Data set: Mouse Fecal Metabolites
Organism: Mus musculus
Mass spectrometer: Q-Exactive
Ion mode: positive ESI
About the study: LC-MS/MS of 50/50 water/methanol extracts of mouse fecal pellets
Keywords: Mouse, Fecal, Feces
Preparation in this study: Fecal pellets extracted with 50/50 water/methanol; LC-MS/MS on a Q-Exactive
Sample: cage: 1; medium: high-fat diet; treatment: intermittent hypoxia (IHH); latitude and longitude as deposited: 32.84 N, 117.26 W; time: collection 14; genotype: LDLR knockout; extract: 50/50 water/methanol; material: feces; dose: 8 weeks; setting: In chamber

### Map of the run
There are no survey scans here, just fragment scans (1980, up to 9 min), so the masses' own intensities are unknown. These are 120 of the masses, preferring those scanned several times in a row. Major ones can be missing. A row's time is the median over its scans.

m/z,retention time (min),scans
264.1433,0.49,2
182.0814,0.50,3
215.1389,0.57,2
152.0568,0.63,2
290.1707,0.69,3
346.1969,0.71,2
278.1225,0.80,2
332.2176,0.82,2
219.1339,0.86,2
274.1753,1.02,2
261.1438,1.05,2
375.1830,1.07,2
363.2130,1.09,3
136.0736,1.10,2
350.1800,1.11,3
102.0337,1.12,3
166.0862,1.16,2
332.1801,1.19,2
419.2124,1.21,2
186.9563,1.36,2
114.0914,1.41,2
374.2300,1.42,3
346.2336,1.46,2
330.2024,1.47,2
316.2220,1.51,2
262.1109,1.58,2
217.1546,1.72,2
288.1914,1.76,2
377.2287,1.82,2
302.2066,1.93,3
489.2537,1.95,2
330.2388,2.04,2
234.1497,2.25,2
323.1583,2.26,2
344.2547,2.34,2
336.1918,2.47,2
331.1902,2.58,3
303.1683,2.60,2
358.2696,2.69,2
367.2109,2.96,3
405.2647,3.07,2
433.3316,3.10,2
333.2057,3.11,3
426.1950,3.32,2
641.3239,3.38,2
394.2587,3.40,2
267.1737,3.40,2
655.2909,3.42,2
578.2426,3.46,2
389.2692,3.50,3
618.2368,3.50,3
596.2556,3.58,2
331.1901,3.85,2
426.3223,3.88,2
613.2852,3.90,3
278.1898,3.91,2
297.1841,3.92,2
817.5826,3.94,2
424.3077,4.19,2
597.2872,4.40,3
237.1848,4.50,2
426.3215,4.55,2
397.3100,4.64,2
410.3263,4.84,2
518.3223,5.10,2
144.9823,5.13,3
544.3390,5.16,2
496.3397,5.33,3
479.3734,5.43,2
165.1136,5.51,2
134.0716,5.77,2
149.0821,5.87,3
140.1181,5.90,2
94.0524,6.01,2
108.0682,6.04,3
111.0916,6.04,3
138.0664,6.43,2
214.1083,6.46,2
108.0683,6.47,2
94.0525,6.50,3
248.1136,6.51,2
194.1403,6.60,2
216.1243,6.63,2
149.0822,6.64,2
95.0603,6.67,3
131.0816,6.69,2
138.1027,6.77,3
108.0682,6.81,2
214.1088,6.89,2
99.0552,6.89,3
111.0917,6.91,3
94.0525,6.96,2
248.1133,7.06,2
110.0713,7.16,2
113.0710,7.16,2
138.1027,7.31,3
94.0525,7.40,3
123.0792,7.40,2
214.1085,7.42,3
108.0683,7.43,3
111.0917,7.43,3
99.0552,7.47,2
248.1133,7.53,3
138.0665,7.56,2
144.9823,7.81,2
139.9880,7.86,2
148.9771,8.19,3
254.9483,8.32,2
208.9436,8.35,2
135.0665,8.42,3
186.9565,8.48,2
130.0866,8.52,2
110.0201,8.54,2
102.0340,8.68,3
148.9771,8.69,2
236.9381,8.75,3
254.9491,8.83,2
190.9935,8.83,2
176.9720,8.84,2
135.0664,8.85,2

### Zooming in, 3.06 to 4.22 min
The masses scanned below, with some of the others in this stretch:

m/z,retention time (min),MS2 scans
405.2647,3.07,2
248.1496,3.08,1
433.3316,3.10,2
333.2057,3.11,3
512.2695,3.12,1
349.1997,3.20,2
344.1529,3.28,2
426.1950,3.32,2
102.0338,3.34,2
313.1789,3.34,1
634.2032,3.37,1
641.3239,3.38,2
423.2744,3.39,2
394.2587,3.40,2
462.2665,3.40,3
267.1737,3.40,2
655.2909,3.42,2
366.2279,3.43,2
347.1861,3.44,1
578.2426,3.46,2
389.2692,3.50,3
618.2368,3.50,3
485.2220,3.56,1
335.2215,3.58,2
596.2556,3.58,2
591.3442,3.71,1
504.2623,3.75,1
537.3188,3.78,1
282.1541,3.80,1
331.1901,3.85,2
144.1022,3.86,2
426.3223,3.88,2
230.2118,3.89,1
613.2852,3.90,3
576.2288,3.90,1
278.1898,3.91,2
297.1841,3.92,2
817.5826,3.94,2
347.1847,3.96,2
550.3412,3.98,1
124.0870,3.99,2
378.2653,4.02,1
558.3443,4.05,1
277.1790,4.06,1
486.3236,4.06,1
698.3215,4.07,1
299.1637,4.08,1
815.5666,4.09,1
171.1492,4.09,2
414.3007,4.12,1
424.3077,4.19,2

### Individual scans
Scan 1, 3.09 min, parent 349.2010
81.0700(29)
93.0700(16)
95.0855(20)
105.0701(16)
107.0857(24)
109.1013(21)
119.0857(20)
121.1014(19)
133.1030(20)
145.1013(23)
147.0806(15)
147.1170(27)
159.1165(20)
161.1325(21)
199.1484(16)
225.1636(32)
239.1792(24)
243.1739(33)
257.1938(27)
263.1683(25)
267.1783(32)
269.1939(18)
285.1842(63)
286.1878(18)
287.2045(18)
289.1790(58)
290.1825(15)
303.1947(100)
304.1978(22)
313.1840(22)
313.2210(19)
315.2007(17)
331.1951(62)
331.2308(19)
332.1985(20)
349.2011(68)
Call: Likely formula C20H28O5 ([M+H]+, ion C20H29O5+).
Peaks: 349.2011 = C20H29O5+ (precursor); 303.1947 = C19H27O3+ loss of CH2O2; 289.1790 = C18H25O3+ loss of C2H4O2; 285.1842 = C19H25O2+ loss of CH2O2 + H2O; 243.1739 = C17H23O+ loss of C3H6O4; 239.1792 = C18H23+ loss of C2H6O5; 225.1636 = C17H21+ loss of C3H8O5; 199.1484 = C15H19+ loss of C5H10O5; 161.1325 = C12H17+ loss of C8H12O5; 159.1165 = C12H15+ loss of C8H14O5; 147.1170 = C11H15+; 147.0806 = C10H11O+; 145.1013 = C11H13+; 121.1014 = C9H13+; 119.0857 = C9H11+; 109.1013 = C8H13+; 107.0857 = C8H11+; 105.0701 = C8H9+; 95.0855 = C7H11+; 93.0700 = C7H9+; 81.0700 = C6H9+

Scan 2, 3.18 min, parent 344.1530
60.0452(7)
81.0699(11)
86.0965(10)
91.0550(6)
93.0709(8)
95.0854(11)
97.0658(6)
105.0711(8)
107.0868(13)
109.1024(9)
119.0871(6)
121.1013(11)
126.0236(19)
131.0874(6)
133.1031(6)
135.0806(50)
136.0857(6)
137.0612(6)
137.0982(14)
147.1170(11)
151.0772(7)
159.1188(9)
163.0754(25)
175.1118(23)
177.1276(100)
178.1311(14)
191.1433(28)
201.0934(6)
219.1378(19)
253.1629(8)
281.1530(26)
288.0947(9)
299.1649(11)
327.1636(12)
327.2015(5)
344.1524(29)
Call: Best ion formula, uncertain: C16H26NO5S+.
Peaks: 344.1524 = C16H26NO5S+ (precursor); 253.1629 = C15H25OS+ loss of CHNO4; 219.1378 = C14H19O2+ loss of C2H7NO3S; 201.0934 = C10H17O2S+ loss of C6H9NO3; 191.1433 = C13H19O+ loss of C3H7NO4S; 177.1276 = C12H17O+ loss of C4H9NO4S; 175.1118 = C12H15O+ loss of C4H11NO4S; 163.0754 = C10H11O2+ loss of C6H15NO3S; 147.1170 = C11H15+ loss of C5H11NO5S; 135.0806 = C9H11O+; 121.1013 = C9H13+; 97.0658 = C6H9O+; 95.0854 = C7H11+; 93.0709 = C7H9+; 91.0550 = C7H7+; 86.0965 = C5H12N+; 81.0699 = C6H9+; 60.0452 = C2H6NO+

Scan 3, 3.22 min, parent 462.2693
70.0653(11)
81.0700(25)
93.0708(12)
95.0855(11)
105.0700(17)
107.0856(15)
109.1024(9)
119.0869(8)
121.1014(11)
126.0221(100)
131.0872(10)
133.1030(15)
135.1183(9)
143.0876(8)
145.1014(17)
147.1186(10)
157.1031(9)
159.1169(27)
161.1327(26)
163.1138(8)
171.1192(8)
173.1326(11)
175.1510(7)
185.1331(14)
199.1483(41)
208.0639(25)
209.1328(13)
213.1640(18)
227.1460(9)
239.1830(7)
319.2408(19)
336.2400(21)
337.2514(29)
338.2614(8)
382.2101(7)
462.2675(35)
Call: Best ion formula, uncertain: C26H40NO4S+.
Peaks: 462.2675 = C26H40NO4S+ (precursor); 337.2514 = C24H33O+ loss of C2H7NO3S; 319.2408 = C24H31+; 239.1830 = C15H27S+; 227.1460 = C13H23OS+; 213.1640 = C16H21+; 209.1328 = C16H17+; 208.0639 = C7H14NO4S+; 199.1483 = C15H19+; 185.1331 = C14H17+; 175.1510 = C10H23S+; 173.1326 = C13H17+; 161.1327 = C12H17+; 159.1169 = C12H15+; 145.1014 = C11H13+; 126.0221 = C2H8NO3S+; 121.1014 = C9H13+; 107.0856 = C8H11+; 105.0700 = C8H9+; 95.0855 = C7H11+; 93.0708 = C7H9+; 81.0700 = C6H9+; 70.0653 = C4H8N+

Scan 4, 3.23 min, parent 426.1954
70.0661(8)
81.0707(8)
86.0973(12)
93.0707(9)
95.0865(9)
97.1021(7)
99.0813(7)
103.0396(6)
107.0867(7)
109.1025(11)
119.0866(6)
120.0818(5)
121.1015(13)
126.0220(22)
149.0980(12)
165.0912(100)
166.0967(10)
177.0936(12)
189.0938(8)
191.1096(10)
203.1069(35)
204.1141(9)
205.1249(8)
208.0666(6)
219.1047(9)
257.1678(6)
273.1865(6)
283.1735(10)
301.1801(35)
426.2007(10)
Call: Likely formula C21H31NO6S ([M+H]+, ion C21H32NO6S+).
Peaks: 301.1801 = C19H25O3+ loss of C2H7NO3S; 283.1735 = C16H27O2S+ loss of C5H5NO4; 273.1865 = C18H25O2+ loss of C3H7NO4S; 219.1047 = C10H19O3S+; 205.1249 = C10H21O2S+; 203.1069 = C13H15O2+; 191.1096 = C9H19O2S+; 189.0938 = C9H17O2S+; 177.0936 = C8H17O2S+; 165.0912 = C10H13O2+; 126.0220 = C2H8NO3S+; 121.1015 = C9H13+; 120.0818 = C8H10N+; 103.0396 = C4H7O3+; 99.0813 = C6H11O+; 97.1021 = C7H13+; 95.0865 = C7H11+; 93.0707 = C7H9+; 86.0973 = C5H12N+; 81.0707 = C6H9+; 70.0661 = C4H8N+

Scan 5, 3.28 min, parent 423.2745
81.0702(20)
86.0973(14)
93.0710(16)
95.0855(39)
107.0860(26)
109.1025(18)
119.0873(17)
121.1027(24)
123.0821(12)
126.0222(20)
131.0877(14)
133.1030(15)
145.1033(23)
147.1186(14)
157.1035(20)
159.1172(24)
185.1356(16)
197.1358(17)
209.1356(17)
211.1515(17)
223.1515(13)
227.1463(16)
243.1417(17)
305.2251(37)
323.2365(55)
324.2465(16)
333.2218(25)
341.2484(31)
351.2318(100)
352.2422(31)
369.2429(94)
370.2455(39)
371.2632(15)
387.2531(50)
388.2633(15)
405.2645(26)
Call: Neutral losses: H2O to 405.2645, 2 H2O to 387.2531, 3 H2O to 369.2429. Fragments with one fitting formula: 159.1172 C12H15+, 107.0860 C8H11+, 95.0855 C7H11+, 86.0973 C5H12N+, 81.0702 C6H9+. No confident formula. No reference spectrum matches.

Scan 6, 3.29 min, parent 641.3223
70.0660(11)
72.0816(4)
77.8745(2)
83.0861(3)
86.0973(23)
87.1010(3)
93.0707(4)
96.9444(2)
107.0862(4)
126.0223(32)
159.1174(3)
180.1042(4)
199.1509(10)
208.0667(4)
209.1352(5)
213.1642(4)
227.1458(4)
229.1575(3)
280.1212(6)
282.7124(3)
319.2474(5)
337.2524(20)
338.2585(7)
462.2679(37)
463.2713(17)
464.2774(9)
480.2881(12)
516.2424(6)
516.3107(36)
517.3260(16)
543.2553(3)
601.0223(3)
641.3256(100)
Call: Fragments with one fitting formula: 159.1174 C12H15+, 107.0862 C8H11+, 93.0707 C7H9+, 86.0973 C5H12N+, 83.0861 C6H11+, 72.0816 C4H10N+, 70.0660 C4H8N+. No confident formula. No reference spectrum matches.

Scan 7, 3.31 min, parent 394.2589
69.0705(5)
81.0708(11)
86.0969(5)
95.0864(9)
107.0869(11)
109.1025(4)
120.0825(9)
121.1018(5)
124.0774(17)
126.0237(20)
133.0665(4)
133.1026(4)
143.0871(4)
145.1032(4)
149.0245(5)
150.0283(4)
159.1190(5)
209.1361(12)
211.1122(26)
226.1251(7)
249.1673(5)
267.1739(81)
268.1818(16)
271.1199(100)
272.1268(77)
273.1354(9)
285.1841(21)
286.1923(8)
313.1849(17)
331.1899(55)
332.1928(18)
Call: Likely formula C22H32O5 ([M+NH4]+, ion C22H36NO5+). Much of the strong signal is not assigned to this ion.

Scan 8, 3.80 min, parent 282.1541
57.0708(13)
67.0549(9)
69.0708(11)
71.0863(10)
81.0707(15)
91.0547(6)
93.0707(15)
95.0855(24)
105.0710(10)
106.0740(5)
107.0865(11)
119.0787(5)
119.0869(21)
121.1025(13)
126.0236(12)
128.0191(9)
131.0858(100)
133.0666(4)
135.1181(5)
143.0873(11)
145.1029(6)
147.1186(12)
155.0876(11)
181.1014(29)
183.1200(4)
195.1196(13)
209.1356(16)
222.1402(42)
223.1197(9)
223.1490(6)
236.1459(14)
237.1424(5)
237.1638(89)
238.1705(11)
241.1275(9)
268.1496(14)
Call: Fragments with one fitting formula: 131.0858 C10H11+, 107.0865 C8H11+, 95.0855 C7H11+, 93.0707 C7H9+, 91.0547 C7H7+, 81.0707 C6H9+, 71.0863 C5H11+, 69.0708 C5H9+, 67.0549 C5H7+, 57.0708 C4H9+. No confident formula. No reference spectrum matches.

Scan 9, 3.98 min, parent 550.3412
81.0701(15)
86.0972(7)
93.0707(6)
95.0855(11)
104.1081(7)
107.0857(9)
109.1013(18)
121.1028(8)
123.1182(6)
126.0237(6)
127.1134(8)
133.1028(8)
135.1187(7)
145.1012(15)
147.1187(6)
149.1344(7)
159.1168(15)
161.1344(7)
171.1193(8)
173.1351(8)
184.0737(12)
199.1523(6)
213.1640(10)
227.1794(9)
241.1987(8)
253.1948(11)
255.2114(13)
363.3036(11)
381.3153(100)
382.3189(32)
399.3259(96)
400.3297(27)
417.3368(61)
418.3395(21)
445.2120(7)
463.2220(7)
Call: Likely formula C27H48O8S ([M+NH4]+, ion C27H52NO8S+).

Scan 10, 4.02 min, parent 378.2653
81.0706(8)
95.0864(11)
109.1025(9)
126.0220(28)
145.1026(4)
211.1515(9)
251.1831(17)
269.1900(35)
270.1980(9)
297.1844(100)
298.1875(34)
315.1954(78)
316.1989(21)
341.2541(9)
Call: Likely formula C22H32O4 ([M+NH4]+, ion C22H36NO4+).
Peaks: 315.1954 = C20H27O3+; 297.1844 = C20H25O2+; 269.1900 = C19H25O+; 95.0864 = C7H11+; 81.0706 = C6H9+

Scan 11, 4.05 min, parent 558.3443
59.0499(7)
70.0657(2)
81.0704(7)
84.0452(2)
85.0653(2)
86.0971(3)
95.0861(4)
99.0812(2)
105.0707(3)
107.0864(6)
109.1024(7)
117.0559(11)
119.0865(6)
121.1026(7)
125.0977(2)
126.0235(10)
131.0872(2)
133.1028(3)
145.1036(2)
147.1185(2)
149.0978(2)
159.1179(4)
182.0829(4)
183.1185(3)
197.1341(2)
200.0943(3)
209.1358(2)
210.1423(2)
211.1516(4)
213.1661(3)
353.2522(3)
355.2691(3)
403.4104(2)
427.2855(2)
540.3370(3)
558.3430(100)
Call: Best ion formula, uncertain: C29H52NO7S+. A better scan would help confirm this.

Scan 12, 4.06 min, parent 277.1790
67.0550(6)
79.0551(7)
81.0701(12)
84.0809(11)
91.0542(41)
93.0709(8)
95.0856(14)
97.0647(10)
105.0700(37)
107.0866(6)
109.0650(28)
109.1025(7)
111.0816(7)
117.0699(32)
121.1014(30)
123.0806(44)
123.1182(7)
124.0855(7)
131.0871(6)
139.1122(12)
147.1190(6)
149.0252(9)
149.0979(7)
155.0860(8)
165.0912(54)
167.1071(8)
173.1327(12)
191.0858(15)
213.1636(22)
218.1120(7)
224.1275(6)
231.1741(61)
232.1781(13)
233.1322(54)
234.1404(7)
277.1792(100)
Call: Neutral losses: CH2O2 to 231.1741, CH2O2 + H2O to 213.1636. Fragments with one fitting formula: 173.1327 C13H17+, 139.1122 C9H15O+, 121.1014 C9H13+, 117.0699 C9H9+, 109.0650 C7H9O+, 105.0700 C8H9+, 95.0856 C7H11+, 91.0542 C7H7+, 84.0809 C5H10N+, 81.0701 C6H9+, 79.0551 C6H7+, 67.0550 C5H7+. No confident formula. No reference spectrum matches.

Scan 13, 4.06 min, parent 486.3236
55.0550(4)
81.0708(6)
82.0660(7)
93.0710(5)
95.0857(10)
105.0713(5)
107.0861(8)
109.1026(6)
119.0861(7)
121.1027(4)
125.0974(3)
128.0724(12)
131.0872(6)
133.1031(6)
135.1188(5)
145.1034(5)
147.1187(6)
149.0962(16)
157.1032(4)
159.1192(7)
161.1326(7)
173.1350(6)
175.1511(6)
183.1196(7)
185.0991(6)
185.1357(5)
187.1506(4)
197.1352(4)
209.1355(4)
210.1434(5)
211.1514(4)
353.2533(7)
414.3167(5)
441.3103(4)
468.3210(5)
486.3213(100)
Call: Best ion formula, uncertain: C29H44NO5+. A better scan would help confirm this.

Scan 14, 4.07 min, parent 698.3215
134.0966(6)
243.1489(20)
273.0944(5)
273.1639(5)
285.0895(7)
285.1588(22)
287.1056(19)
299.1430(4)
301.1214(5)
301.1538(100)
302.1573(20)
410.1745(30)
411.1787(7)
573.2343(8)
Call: Likely formula C35H47N5O8S ([M+H]+, ion C35H48N5O8S+). Likely class: Tetrapyrroles and derivatives.
Chance of each structure for C35H47N5O8S [M+H]+: C=CC1=C(C)C(Cc2[nH]c(Cc3[nH]c(CC4NC(=O)C(C)=C4CC)c(C)c3CCC(=O)NCCS(=O)(=O)O)c(CCC(=O)O)c2C)NC1=O (in silico), p=6%; C=CC1=C(C)C(Cc2[nH]c(Cc3[nH]c(CC4NC(=O)C(CC)=C4C)c(C)c3CCC(=O)NCCS(=O)(=O)O)c(CCC(=O)O)c2C)NC1=O (in silico), p=4%; none of these, p=90%
Peaks: 273.0944 = C16H17O2S+; 243.1489 = C15H19N2O+; 134.0966 = C9H12N+

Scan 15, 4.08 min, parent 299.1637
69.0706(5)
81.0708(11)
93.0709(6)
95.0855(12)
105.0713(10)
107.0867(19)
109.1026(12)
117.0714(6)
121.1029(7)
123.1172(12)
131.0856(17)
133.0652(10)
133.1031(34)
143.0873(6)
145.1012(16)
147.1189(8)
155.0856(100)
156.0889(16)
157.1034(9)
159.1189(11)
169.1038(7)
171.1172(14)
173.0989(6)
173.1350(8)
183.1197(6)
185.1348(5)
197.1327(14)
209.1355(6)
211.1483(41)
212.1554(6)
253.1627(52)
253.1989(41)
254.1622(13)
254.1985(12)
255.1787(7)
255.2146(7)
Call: Fragments with one fitting formula: 171.1172 C13H15+, 155.0856 C12H11+, 145.1012 C11H13+, 131.0856 C10H11+, 123.1172 C9H15+, 95.0855 C7H11+, 93.0709 C7H9+, 81.0708 C6H9+, 69.0706 C5H9+. No confident formula. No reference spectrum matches.

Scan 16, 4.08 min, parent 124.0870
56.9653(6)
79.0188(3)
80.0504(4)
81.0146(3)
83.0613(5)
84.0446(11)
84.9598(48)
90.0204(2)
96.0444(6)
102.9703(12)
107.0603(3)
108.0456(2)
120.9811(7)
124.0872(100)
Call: Best ion formula, uncertain: C6H10N3+. This spectrum alone may not be enough to confirm it.

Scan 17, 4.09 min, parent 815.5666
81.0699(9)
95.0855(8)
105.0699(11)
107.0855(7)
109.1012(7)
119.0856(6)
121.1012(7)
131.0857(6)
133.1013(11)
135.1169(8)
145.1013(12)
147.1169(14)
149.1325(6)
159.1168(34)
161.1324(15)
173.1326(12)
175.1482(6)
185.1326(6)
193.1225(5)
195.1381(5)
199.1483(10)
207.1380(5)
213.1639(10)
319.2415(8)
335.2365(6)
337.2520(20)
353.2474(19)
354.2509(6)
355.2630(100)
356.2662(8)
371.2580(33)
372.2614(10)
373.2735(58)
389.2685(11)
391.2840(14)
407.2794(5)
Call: Fragments with one fitting formula: 173.1326 C13H17+, 161.1324 C12H17+, 159.1168 C12H15+, 149.1325 C11H17+, 147.1169 C11H15+, 145.1013 C11H13+, 135.1169 C10H15+, 133.1013 C10H13+, 131.0857 C10H11+, 121.1012 C9H13+, 119.0856 C9H11+, 109.1012 C8H13+, 107.0855 C8H11+, 105.0699 C8H9+, 95.0855 C7H11+, 81.0699 C6H9+. No confident formula. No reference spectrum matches.

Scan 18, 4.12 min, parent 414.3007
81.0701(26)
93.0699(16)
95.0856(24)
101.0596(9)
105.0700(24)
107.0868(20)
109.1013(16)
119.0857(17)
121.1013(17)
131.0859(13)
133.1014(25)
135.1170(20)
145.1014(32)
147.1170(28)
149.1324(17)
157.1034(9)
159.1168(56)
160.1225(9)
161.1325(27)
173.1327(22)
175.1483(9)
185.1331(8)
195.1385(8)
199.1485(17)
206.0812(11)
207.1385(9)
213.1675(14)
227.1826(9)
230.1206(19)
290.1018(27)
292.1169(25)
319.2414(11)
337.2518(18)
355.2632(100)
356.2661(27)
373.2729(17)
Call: Tentatively Glycoursodeoxycholic acid, CC(CCC(=O)NCC(=O)O)C1CCC2C3C(O)CC4CC(O)CCC4(C)C3CCC12C or a related isomer (C26H43NO5, [M+H-2H2O]+). Likely class: Steroids and steroid derivatives.
Chance of each structure: Glycoursodeoxycholic acid, CC(CCC(=O)NCC(=O)O)C1CCC2C3C(O)CC4CC(O)CCC4(C)C3CCC12C as [M+H-2H2O]+, p=20%; Glycohyodeoxycholic acid, CC(CCC(=O)NCC(=O)O)C1CCC2C3CC(O)C4CC(O)CCC4(C)C3CCC12C as [M+H-2H2O]+, p=8%; CC(CCC(=O)O)C1CCC2C3C(O)CC4CC(OC(=O)CN)CCC4(C)C3CCC12C as [M+H-2H2O]+, p=7%; CC(CCC(=O)NCC(=O)O)C1CCC2C3CC=C4CC(O)CCC4(C)C3CCC12C as [M+H-H2O]+, p=4%; none of these, p=61%
Peaks: 373.2729 = C24H37O3+ loss of C2H3N; 355.2632 = C24H35O2+ loss of C2H5NO; 337.2518 = C24H33O+ loss of C2H7NO2; 319.2414 = C24H31+; 207.1385 = C13H19O2+; 206.0812 = C11H12NO3+; 199.1485 = C15H19+; 195.1385 = C12H19O2+; 185.1331 = C14H17+; 175.1483 = C13H19+; 173.1327 = C13H17+; 161.1325 = C12H17+; 159.1168 = C12H15+; 149.1324 = C11H17+; 147.1170 = C11H15+; 145.1014 = C11H13+; 135.1170 = C10H15+; 133.1014 = C10H13+; 131.0859 = C10H11+; 121.1013 = C9H13+; 119.0857 = C9H11+; 109.1013 = C8H13+; 105.0700 = C8H9+; 101.0596 = C5H9O2+; 95.0856 = C7H11+; 93.0699 = C7H9+; 81.0701 = C6H9+

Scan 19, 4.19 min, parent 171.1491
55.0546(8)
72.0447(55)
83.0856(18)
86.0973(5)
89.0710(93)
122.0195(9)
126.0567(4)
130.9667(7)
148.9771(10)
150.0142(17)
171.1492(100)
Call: Tentatively 3-Cyclohexyl-1,1-dimethylurea, CN(C)C(=O)NC1CCCCC1 (C9H18N2O, [M+H]+).
Chance of each structure for C9H18N2O [M+H]+: 3-Cyclohexyl-1,1-dimethylurea, CN(C)C(=O)NC1CCCCC1, p=62%; none of these, p=38%
Peaks: 171.1492 = C9H19N2O+ (precursor); 89.0710 = C3H9N2O+ loss of C6H10; 86.0973 = C5H12N+ loss of C4H7NO; 83.0856 = C6H11+ loss of C3H8N2O; 72.0447 = C3H6NO+ loss of C6H13N; 55.0546 = C4H7+ loss of C5H12N2O

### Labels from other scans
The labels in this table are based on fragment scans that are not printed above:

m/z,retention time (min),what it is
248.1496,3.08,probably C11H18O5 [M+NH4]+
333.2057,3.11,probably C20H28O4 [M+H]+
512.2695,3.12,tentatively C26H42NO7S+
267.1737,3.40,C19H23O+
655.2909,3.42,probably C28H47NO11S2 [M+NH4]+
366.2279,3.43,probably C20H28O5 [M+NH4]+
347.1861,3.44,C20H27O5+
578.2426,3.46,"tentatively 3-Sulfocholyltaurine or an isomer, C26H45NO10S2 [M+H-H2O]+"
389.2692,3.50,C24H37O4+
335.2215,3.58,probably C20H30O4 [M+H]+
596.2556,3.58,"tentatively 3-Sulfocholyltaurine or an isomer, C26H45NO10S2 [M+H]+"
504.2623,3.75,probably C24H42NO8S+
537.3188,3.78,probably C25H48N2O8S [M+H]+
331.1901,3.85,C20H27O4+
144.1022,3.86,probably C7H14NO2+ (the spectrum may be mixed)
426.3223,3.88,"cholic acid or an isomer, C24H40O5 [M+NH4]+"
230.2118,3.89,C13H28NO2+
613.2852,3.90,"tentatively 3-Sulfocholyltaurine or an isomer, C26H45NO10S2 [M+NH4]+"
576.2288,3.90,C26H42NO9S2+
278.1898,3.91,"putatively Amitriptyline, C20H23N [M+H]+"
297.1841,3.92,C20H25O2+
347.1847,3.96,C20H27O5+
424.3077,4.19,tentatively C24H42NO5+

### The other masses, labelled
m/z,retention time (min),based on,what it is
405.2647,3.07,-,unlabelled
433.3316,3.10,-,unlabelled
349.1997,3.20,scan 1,probably C20H28O5 [M+H]+
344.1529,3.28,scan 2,tentatively C16H26NO5S+
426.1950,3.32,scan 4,probably C21H31NO6S [M+H]+
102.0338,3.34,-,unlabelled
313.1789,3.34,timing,probably [M+H-2H2O]+ of the molecule that gives 366.2279 (C20H28O5)
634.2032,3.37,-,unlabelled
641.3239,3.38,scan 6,unlabelled
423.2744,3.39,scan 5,unlabelled
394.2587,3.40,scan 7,probably C22H32O5 [M+NH4]+ (the spectrum may be mixed)
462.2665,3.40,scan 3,tentatively C26H40NO4S+
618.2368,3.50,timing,probably [M+Na]+ of the molecule that gives 596.2556 (tentatively 3-Sulfocholyltaurine or an isomer)
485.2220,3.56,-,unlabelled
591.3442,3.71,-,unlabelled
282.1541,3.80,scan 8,unlabelled
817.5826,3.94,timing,probably [2M+H]+ of the molecule that gives 426.3223 (cholic acid or an isomer)
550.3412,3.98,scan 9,probably C27H48O8S [M+NH4]+
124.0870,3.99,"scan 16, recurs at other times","tentatively C6H10N3+ (perhaps background, or a peak's tail)"
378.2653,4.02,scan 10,probably C22H32O4 [M+NH4]+
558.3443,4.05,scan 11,tentatively C29H52NO7S+
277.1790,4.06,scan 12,unlabelled
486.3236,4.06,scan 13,tentatively C29H44NO5+
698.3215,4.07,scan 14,probably C35H47N5O8S [M+H]+
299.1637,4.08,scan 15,unlabelled
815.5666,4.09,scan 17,unlabelled
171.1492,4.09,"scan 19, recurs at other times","tentatively 3-Cyclohexyl-1,1-dimethylurea, C9H18N2O [M+H]+ (perhaps background, or a peak's tail)"
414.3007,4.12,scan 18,"tentatively Glycoursodeoxycholic acid or an isomer, C26H43NO5 [M+H-2H2O]+"

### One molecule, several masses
- At 3.43 min, 2 masses probably come from one molecule, C20H28O5: 366.2279 [M+NH4]+ and 313.1789 [M+H-2H2O]+.
- At 3.58 min, 2 masses probably come from one molecule, tentatively 3-Sulfocholyltaurine or an isomer (C26H45NO10S2): 596.2556 [M+H]+ and 618.2368 [M+Na]+.
- At 3.88 min, 2 masses probably come from one molecule, cholic acid or an isomer (C24H40O5): 426.3223 [M+NH4]+ and 817.5826 [2M+H]+.